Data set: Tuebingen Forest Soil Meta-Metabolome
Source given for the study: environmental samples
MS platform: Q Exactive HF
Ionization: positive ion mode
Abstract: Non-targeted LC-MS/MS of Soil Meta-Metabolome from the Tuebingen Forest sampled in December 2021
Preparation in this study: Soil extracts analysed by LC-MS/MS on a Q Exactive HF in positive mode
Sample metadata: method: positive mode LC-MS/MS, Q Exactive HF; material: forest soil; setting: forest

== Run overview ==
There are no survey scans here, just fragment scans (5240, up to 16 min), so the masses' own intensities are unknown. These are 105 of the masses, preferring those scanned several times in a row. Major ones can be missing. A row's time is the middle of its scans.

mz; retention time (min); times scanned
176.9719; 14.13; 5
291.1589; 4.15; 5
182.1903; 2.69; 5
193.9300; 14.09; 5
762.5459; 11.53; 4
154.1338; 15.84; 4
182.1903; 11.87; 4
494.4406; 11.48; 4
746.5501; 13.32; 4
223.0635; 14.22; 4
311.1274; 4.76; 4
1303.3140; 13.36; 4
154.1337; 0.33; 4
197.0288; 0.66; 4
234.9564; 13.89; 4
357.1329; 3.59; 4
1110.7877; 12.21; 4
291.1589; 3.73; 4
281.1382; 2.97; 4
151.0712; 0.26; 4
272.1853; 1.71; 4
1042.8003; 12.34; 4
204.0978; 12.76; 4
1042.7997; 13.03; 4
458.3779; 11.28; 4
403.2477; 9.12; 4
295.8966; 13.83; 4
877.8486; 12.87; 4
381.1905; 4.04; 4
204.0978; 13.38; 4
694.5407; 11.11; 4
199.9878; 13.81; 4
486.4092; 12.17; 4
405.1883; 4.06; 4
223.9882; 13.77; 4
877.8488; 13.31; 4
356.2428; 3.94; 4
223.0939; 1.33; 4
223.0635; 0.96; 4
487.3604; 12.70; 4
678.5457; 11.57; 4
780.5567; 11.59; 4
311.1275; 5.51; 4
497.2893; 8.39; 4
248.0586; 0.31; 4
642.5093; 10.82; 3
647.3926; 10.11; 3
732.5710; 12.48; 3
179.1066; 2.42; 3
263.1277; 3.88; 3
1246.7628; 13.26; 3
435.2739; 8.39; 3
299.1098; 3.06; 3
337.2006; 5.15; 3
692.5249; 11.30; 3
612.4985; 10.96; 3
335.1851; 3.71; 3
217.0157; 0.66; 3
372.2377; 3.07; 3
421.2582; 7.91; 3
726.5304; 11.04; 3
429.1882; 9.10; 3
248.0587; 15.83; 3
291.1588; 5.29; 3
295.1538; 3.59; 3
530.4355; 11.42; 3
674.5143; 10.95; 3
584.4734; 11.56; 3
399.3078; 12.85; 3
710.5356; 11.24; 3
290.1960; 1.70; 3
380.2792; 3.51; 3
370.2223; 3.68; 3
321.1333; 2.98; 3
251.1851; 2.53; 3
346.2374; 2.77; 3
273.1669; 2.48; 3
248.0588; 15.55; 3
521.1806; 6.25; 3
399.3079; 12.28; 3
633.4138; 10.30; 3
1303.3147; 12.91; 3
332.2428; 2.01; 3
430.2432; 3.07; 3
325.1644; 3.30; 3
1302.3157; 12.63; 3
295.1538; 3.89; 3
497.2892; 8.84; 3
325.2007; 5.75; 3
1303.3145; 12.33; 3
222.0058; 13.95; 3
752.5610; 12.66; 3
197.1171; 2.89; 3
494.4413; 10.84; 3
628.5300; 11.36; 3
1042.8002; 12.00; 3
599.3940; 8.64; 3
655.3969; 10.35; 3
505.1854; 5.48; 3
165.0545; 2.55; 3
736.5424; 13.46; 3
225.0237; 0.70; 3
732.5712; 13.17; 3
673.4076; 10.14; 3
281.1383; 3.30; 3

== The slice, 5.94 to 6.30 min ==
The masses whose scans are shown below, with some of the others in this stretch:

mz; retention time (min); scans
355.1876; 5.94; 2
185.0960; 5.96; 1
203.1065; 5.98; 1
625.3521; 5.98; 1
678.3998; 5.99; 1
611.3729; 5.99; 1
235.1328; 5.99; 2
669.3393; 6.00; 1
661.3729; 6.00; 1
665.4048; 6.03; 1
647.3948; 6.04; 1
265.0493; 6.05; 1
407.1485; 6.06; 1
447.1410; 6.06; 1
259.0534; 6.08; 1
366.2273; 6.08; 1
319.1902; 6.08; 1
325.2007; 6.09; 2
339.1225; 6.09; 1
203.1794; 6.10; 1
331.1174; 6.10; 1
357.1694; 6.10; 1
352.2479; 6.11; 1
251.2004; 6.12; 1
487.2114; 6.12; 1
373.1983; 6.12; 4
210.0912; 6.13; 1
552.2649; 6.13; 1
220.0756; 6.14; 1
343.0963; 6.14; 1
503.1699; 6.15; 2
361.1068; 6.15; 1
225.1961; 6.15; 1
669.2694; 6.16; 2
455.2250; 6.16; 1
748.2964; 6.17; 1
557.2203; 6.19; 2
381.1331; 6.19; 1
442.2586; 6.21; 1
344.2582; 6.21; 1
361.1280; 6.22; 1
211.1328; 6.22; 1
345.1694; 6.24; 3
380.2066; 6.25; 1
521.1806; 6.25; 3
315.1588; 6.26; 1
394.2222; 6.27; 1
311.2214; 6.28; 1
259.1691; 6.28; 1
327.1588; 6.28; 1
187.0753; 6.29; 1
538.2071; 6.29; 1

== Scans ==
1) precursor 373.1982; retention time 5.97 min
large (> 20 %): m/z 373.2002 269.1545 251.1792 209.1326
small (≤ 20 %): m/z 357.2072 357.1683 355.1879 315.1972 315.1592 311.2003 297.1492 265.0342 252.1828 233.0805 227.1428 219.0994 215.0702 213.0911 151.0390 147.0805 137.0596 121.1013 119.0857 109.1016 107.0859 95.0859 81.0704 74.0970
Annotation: Ion C20H30NaO5+, likely [M+Na]+ of C20H30O5; structure open.
Peak formulas, by exact mass:
  373.2002 precursor
  357.1683 C19H26NaO5+ (loss of CH4)
  355.1879 C20H28NaO4+ (loss of H2O)
  269.1545 C18H21O2+
  251.1792 C19H23+
  233.0805 C13H13O4+
  227.1428 C16H19O+
  219.0994 C11H16NaO3+
  151.0390 C8H7O3+
  137.0596 C8H9O2+
  119.0857 C9H11+
  109.1016 C8H13+
  107.0859 C8H11+
  95.0859 C7H11+
  81.0704 C6H9+

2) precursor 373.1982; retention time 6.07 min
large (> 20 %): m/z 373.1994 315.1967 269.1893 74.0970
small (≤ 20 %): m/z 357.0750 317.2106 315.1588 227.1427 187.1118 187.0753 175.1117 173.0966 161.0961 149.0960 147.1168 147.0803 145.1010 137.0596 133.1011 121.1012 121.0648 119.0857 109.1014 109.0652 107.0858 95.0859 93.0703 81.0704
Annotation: Best ion formula, uncertain: C20H30NaO5+.
Peak formulas, by exact mass:
  373.1994 precursor
  315.1967 C20H27O3+
  269.1893 C19H25O+
  227.1427 C16H19O+
  187.1118 C13H15O+
  187.0753 C12H11O2+
  175.1117 C12H15O+
  173.0966 C12H13O+
  161.0961 C11H13O+
  137.0596 C8H9O2+
  121.0648 C8H9O+
  119.0857 C9H11+
  109.1014 C8H13+
  109.0652 C7H9O+
  107.0858 C8H11+
  95.0859 C7H11+
  93.0703 C7H9+
  81.0704 C6H9+

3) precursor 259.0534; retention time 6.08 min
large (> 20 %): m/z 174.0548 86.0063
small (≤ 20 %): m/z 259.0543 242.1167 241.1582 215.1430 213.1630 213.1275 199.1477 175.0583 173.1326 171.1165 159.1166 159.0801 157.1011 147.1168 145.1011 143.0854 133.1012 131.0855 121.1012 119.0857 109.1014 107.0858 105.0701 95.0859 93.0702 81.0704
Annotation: Best ion formula, uncertain: C13H11N2O2S+.
Peak formulas, by exact mass:
  259.0543 precursor
  174.0548 C10H8NO2+ (loss of C3H3NS)
  86.0063 C3H4NS+

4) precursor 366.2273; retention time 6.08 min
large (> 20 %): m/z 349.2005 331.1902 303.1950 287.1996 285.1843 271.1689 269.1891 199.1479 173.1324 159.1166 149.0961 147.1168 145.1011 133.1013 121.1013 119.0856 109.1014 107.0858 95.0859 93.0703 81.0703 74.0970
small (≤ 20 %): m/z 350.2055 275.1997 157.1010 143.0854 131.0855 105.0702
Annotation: Ion formula C20H32NO5+; adduct and structure open.
Peak formulas, by exact mass:
  349.2005 C20H29O5+ (loss of NH3)
  331.1902 C20H27O4+ (loss of H2O + NH3)
  303.1950 C19H27O3+ (loss of CH5NO2)
  285.1843 C19H25O2+
  271.1689 C18H23O2+
  199.1479 C15H19+
  143.0854 C11H11+
  119.0856 C9H11+
  109.1014 C8H13+
  107.0858 C8H11+
  105.0702 C8H9+
  95.0859 C7H11+
  93.0703 C7H9+
  81.0703 C6H9+

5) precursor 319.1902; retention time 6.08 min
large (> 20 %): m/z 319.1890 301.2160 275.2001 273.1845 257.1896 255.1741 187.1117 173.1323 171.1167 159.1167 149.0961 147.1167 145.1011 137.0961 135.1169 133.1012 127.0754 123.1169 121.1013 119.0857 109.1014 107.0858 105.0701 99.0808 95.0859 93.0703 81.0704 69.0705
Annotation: Ion formula C19H27O4+; adduct and structure open.
Peak formulas, by exact mass:
  319.1890 precursor
  275.2001 C18H27O2+ (loss of CO2)
  273.1845 C18H25O2+ (loss of CH2O2)
  257.1896 C18H25O+ (loss of CH2O3)
  255.1741 C18H23O+ (loss of CH2O2 + H2O)
  187.1117 C13H15O+
  137.0961 C9H13O+
  127.0754 C7H11O2+
  123.1169 C9H15+
  119.0857 C9H11+
  109.1014 C8H13+
  107.0858 C8H11+
  105.0701 C8H9+
  99.0808 C6H11O+
  95.0859 C7H11+
  93.0703 C7H9+
  81.0704 C6H9+
  69.0705 C5H9+

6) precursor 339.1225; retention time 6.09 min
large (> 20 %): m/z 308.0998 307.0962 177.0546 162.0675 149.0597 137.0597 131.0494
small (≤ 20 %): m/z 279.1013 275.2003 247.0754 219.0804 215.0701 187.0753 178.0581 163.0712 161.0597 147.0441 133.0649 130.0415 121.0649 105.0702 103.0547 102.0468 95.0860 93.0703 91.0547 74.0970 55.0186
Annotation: Ion formula C20H19O5+; adduct and structure open.
Peak formulas, by exact mass:
  307.0962 C19H15O4+ (loss of CH4O)
  279.1013 C18H15O3+ (loss of C2H4O2)
  247.0754 C17H11O2+ (loss of C3H8O3)
  219.0804 C16H11O+
  215.0701 C13H11O3+
  187.0753 C12H11O2+
  177.0546 C10H9O3+
  162.0675 C10H10O2+•
  161.0597 C10H9O2+
  149.0597 C9H9O2+
  147.0441 C9H7O2+
  137.0597 C8H9O2+
  133.0649 C9H9O+
  131.0494 C9H7O+
  130.0415 C9H6O+•
  121.0649 C8H9O+
  105.0702 C8H9+
  103.0547 C8H7+
  102.0468 C8H6+•
  95.0860 C7H11+
  93.0703 C7H9+
  91.0547 C7H7+
  55.0186 C3H3O+

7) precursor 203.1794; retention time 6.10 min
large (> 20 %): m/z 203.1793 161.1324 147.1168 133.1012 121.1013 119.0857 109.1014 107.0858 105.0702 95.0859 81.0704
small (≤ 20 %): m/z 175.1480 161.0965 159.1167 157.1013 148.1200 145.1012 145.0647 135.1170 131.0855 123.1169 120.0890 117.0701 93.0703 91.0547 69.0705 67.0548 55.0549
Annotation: Ion formula C15H23+; adduct and structure open.
Peak formulas, by exact mass:
  203.1793 precursor
  175.1480 C13H19+ (loss of C2H4)
  161.1324 C12H17+ (loss of C3H6)
  123.1169 C9H15+ (loss of C6H8)
  119.0857 C9H11+ (loss of C6H12)
  117.0701 C9H9+ (loss of C6H14)
  109.1014 C8H13+ (loss of C7H10)
  107.0858 C8H11+ (loss of C7H12)
  105.0702 C8H9+ (loss of C7H14)
  95.0859 C7H11+
  93.0703 C7H9+
  91.0547 C7H7+
  81.0704 C6H9+
  69.0705 C5H9+
  67.0548 C5H7+
  55.0549 C4H7+

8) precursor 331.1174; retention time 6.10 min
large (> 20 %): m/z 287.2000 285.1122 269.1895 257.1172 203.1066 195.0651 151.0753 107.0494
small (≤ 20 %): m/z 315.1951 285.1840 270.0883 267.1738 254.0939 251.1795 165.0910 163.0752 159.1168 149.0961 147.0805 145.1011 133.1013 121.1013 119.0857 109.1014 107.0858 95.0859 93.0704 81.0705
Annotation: Ion C18H19O6+, likely [M+H]+ of C18H18O6; structure open.
Peak formulas, by exact mass:
  285.1122 C17H17O4+ (loss of CH2O2)
  270.0883 C16H14O4+•
  257.1172 C16H17O3+ (loss of C2H2O3)
  203.1066 C13H15O2+
  195.0651 C10H11O4+
  165.0910 C10H13O2+
  163.0752 C10H11O2+
  151.0753 C9H11O2+
  119.0857 C9H11+
  109.1014 C8H13+
  107.0858 C8H11+
  107.0494 C7H7O+
  95.0859 C7H11+
  93.0704 C7H9+
  81.0705 C6H9+

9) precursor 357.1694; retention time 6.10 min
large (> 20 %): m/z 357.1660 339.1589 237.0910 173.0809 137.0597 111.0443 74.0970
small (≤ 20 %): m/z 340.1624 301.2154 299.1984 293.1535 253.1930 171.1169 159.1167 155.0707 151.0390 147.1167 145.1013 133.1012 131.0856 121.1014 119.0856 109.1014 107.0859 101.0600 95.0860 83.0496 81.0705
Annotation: Precursor loses H2O to 339.1589, CH2O2 + H2O to 293.1535. Fragments with one fitting formula: 173.0809 C8H13O4+, 155.0707 C8H11O3+, 119.0856 C9H11+, 111.0443 C6H7O2+, 109.1014 C8H13+, 107.0859 C8H11+, 101.0600 C5H9O2+, 95.0860 C7H11+, 83.0496 C5H7O+. Formula: undetermined. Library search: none.

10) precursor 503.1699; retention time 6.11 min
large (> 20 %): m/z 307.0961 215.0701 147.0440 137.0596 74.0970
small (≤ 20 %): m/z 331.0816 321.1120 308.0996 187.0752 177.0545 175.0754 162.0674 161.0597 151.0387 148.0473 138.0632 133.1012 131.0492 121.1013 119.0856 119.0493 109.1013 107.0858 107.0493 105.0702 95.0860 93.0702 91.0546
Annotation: Ion C29H27O8+, likely [M+H]+ of C29H26O8; structure open.
Structure candidates for C29H26O8 [M+H]+, most likely first:
  COc1cc(C2Oc3c(OC)cc(C=CC=O)cc3C2COC(=O)C=Cc2ccc(O)cc2)ccc1O (47%)
  other (53%)
Peak formulas, by exact mass:
  331.0816 C17H15O7+
  321.1120 C20H17O4+
  307.0961 C19H15O4+
  215.0701 C13H11O3+
  187.0752 C12H11O2+
  177.0545 C10H9O3+
  175.0754 C11H11O2+
  162.0674 C10H10O2+•
  161.0597 C10H9O2+
  151.0387 C8H7O3+
  147.0440 C9H7O2+
  137.0596 C8H9O2+
  131.0492 C9H7O+
  119.0856 C9H11+
  119.0493 C8H7O+
  109.1013 C8H13+
  107.0858 C8H11+
  107.0493 C7H7O+
  105.0702 C8H9+
  95.0860 C7H11+
  93.0702 C7H9+
  91.0546 C7H7+

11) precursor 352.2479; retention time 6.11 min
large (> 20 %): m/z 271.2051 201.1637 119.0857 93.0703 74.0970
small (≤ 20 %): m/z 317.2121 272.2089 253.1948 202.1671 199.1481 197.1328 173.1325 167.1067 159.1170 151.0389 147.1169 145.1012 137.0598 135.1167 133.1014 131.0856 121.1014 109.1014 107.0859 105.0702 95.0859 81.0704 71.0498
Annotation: Ion formula C20H34NO4+; adduct and structure open.
Peak formulas, by exact mass:
  317.2121 C20H29O3+ (loss of H2O + NH3)
  271.2051 C19H27O+
  253.1948 C19H25+
  201.1637 C15H21+
  167.1067 C10H15O2+
  151.0389 C8H7O3+
  137.0598 C8H9O2+
  119.0857 C9H11+
  109.1014 C8H13+
  107.0859 C8H11+
  105.0702 C8H9+
  95.0859 C7H11+
  93.0703 C7H9+
  81.0704 C6H9+
  71.0498 C4H7O+

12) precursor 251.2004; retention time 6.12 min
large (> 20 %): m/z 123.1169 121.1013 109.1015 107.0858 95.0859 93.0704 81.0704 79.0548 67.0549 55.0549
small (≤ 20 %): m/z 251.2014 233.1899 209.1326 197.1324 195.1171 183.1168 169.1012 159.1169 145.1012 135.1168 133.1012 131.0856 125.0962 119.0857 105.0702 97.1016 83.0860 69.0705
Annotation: Ion formula C16H27O2+; adduct and structure open. Class: Fatty Acyls.
Peak formulas, by exact mass:
  251.2014 precursor
  233.1899 C16H25O+ (loss of H2O)
  125.0962 C8H13O+
  123.1169 C9H15+
  119.0857 C9H11+
  109.1015 C8H13+
  107.0858 C8H11+
  105.0702 C8H9+
  97.1016 C7H13+
  95.0859 C7H11+
  93.0704 C7H9+
  83.0860 C6H11+
  81.0704 C6H9+
  79.0548 C6H7+
  69.0705 C5H9+
  67.0549 C5H7+
  55.0549 C4H7+

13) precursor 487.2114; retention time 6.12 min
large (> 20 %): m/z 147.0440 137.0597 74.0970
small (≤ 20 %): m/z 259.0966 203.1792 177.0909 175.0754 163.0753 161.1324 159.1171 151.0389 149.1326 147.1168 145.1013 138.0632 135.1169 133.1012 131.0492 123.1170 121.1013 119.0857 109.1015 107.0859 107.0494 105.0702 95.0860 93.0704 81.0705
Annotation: Fragments with one fitting formula: 161.1324 C12H17+, 151.0389 C8H7O3+, 149.1326 C11H17+, 137.0597 C8H9O2+, 123.1170 C9H15+, 119.0857 C9H11+, 109.1015 C8H13+, 107.0859 C8H11+, 107.0494 C7H7O+, 105.0702 C8H9+, 95.0860 C7H11+, 93.0704 C7H9+. Formula: undetermined. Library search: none.

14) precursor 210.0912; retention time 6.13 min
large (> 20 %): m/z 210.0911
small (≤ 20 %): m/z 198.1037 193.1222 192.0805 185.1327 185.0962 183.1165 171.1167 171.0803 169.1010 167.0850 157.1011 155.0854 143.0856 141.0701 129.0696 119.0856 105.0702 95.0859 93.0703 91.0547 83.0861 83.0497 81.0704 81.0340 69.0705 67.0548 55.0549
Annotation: Ion C14H12NO+, likely [M+H]+ of C14H11NO; structure open.

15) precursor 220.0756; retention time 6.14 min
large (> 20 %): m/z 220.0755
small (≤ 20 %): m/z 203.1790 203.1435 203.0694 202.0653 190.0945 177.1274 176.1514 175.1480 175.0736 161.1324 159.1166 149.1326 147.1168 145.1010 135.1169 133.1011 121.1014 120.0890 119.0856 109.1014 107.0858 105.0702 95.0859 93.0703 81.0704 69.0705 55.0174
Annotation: Precursor loses H2O to 202.0653. Fragments with one fitting formula: 109.1014 C8H13+, 107.0858 C8H11+, 105.0702 C8H9+, 95.0859 C7H11+, 93.0703 C7H9+, 81.0704 C6H9+, 55.0174 C3H3O+. Formula: undetermined. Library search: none.

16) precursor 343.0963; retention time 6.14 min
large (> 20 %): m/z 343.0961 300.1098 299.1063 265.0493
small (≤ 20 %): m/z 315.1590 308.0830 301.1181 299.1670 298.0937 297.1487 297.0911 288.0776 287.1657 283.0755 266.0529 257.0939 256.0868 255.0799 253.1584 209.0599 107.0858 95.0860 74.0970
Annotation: Precursor loses CO2 to 299.1063, C6H6 to 265.0493. Candidate ion formulas, none certain: C22H15O4+, score 0.80. Assuming C22H15O4+: peaks explained: 299.1063 C21H15O2+, 297.0911 C21H13O2+, 265.0493 C16H9O4+, 255.0799 C19H11O+. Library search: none.

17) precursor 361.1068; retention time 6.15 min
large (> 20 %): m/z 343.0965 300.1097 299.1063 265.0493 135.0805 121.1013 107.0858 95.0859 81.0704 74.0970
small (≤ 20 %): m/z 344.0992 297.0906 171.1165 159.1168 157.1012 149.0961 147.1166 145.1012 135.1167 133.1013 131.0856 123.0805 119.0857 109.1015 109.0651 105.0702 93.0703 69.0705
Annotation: Precursor loses H2O to 343.0965, CH2O2 + H2O to 297.0906. Fragments with one fitting formula: 135.0805 C9H11O+, 123.0805 C8H11O+, 119.0857 C9H11+, 109.1015 C8H13+, 109.0651 C7H9O+, 107.0858 C8H11+, 105.0702 C8H9+, 95.0859 C7H11+, 93.0703 C7H9+, 81.0704 C6H9+. Formula: undetermined. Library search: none.

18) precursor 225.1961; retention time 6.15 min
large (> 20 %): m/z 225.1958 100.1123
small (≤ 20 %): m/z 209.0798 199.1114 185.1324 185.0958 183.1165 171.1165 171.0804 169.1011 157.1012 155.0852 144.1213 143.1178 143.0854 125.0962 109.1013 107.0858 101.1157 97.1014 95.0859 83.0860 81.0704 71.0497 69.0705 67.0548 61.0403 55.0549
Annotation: [M+H]+ of C13H24N2O: Dicyclohexylurea, O=C(NC1CCCCC1)NC1CCCCC1.
Structure candidates for C13H24N2O [M+H]+, most likely first:
  Dicyclohexylurea, O=C(NC1CCCCC1)NC1CCCCC1 (94%)
  other (6%)
Peak formulas, by exact mass:
  225.1958 precursor
  143.1178 C7H15N2O+ (loss of C6H10)
  109.1013 C8H13+
  100.1123 C6H14N+
  95.0859 C7H11+
  83.0860 C6H11+
  81.0704 C6H9+
  67.0548 C5H7+
  55.0549 C4H7+

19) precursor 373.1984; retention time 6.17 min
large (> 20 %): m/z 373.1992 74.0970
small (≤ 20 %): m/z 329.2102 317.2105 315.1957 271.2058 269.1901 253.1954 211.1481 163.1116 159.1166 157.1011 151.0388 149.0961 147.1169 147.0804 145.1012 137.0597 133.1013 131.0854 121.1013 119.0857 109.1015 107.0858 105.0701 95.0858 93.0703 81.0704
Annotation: Ion C20H30NaO5+, likely [M+Na]+ of C20H30O5; structure open. Class: Prenol lipids.
Peak formulas, by exact mass:
  373.1992 precursor
  315.1957 C20H27O3+
  271.2058 C19H27O+
  269.1901 C19H25O+
  253.1954 C19H25+
  211.1481 C16H19+
  163.1116 C11H15O+
  151.0388 C8H7O3+
  137.0597 C8H9O2+
  119.0857 C9H11+
  109.1015 C8H13+
  107.0858 C8H11+
  105.0701 C8H9+
  95.0858 C7H11+
  93.0703 C7H9+
  81.0704 C6H9+

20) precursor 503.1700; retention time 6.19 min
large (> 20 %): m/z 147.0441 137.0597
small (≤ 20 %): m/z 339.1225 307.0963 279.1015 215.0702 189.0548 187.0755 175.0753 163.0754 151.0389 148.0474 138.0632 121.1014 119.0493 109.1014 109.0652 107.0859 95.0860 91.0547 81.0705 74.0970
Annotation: Ion C29H27O8+, likely [M+H]+ of C29H26O8; structure open.
Structure candidates for C29H26O8 [M+H]+, most likely first:
  COc1cc(C2Oc3c(OC)cc(C=CC=O)cc3C2COC(=O)C=Cc2ccc(O)cc2)ccc1O (47%)
  other (53%)
Peak formulas, by exact mass:
  339.1225 C20H19O5+
  307.0963 C19H15O4+
  151.0389 C8H7O3+
  147.0441 C9H7O2+
  137.0597 C8H9O2+
  119.0493 C8H7O+

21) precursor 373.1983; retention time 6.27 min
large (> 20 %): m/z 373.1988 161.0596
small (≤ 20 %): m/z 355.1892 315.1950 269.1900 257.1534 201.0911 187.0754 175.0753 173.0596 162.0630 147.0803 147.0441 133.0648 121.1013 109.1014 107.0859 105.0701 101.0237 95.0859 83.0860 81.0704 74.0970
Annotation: Ion C20H30NaO5+, likely [M+Na]+ of C20H30O5; structure open. Class: Prenol lipids. A better scan would help confirm this.
Peak formulas, by exact mass:
  373.1988 precursor
  257.1534 C17H21O2+
  187.0754 C12H11O2+
  175.0753 C11H11O2+
  173.0596 C11H9O2+
  161.0596 C10H9O2+
  101.0237 C4H5O3+

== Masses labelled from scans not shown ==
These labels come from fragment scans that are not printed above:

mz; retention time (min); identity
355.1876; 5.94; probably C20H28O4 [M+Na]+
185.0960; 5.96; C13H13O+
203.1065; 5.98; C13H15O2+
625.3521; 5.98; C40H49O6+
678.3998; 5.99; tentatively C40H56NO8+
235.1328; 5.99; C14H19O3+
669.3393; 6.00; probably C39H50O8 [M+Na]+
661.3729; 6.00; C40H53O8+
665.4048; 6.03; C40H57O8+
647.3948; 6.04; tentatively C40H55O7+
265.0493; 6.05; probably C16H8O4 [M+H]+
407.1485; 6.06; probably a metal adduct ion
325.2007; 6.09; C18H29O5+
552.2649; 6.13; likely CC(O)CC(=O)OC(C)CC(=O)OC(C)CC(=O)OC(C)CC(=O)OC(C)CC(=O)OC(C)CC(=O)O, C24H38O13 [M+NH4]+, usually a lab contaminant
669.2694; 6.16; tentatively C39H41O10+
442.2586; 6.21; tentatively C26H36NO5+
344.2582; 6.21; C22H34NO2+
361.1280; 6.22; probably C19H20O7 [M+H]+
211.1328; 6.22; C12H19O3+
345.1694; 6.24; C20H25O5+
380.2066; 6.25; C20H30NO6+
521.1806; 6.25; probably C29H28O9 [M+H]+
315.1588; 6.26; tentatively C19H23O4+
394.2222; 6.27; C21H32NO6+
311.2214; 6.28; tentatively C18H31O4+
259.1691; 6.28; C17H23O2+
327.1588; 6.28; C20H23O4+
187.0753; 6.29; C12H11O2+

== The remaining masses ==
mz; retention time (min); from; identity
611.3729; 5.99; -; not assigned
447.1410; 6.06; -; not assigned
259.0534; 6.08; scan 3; tentatively C13H11N2O2S+
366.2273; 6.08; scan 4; C20H32NO5+
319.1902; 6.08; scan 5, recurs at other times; C19H27O4+ (perhaps background, or a peak's tail)
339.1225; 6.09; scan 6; C20H19O5+
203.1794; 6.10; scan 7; C15H23+
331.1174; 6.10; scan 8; probably C18H18O6 [M+H]+
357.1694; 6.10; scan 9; not assigned
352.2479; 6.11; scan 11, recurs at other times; C20H34NO4+ (perhaps background, or a peak's tail)
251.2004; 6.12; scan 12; C16H27O2+
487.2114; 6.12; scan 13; not assigned
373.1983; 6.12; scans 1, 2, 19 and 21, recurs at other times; probably C20H30O5 [M+Na]+ (perhaps background, or a peak's tail)
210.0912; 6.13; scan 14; probably C14H11NO [M+H]+
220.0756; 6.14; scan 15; not assigned
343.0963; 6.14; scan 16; not assigned
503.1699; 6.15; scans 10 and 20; probably C29H26O8 [M+H]+
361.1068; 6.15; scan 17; not assigned
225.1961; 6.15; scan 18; Dicyclohexylurea, C13H24N2O [M+H]+, usually a lab contaminant
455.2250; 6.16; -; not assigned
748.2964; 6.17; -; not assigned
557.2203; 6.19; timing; probably [M+Na]+ of the molecule that gives 552.2649 (C24H38O13), usually a lab contaminant
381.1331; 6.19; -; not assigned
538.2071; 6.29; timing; probably [M+NH4]+ of the molecule that gives 521.1806 (C29H28O9)

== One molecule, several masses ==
- At 6.13 min, 2 masses probably come from one molecule, likely CC(O)CC(=O)OC(C)CC(=O)OC(C)CC(=O)OC(C)CC(=O)OC(C)CC(=O)OC(C)CC(=O)O (C24H38O13), usually a lab contaminant: 552.2649 [M+NH4]+ and 557.2203 [M+Na]+.
- At 6.25 min, 2 masses probably come from one molecule, C29H28O9: 521.1806 [M+H]+ and 538.2071 [M+NH4]+.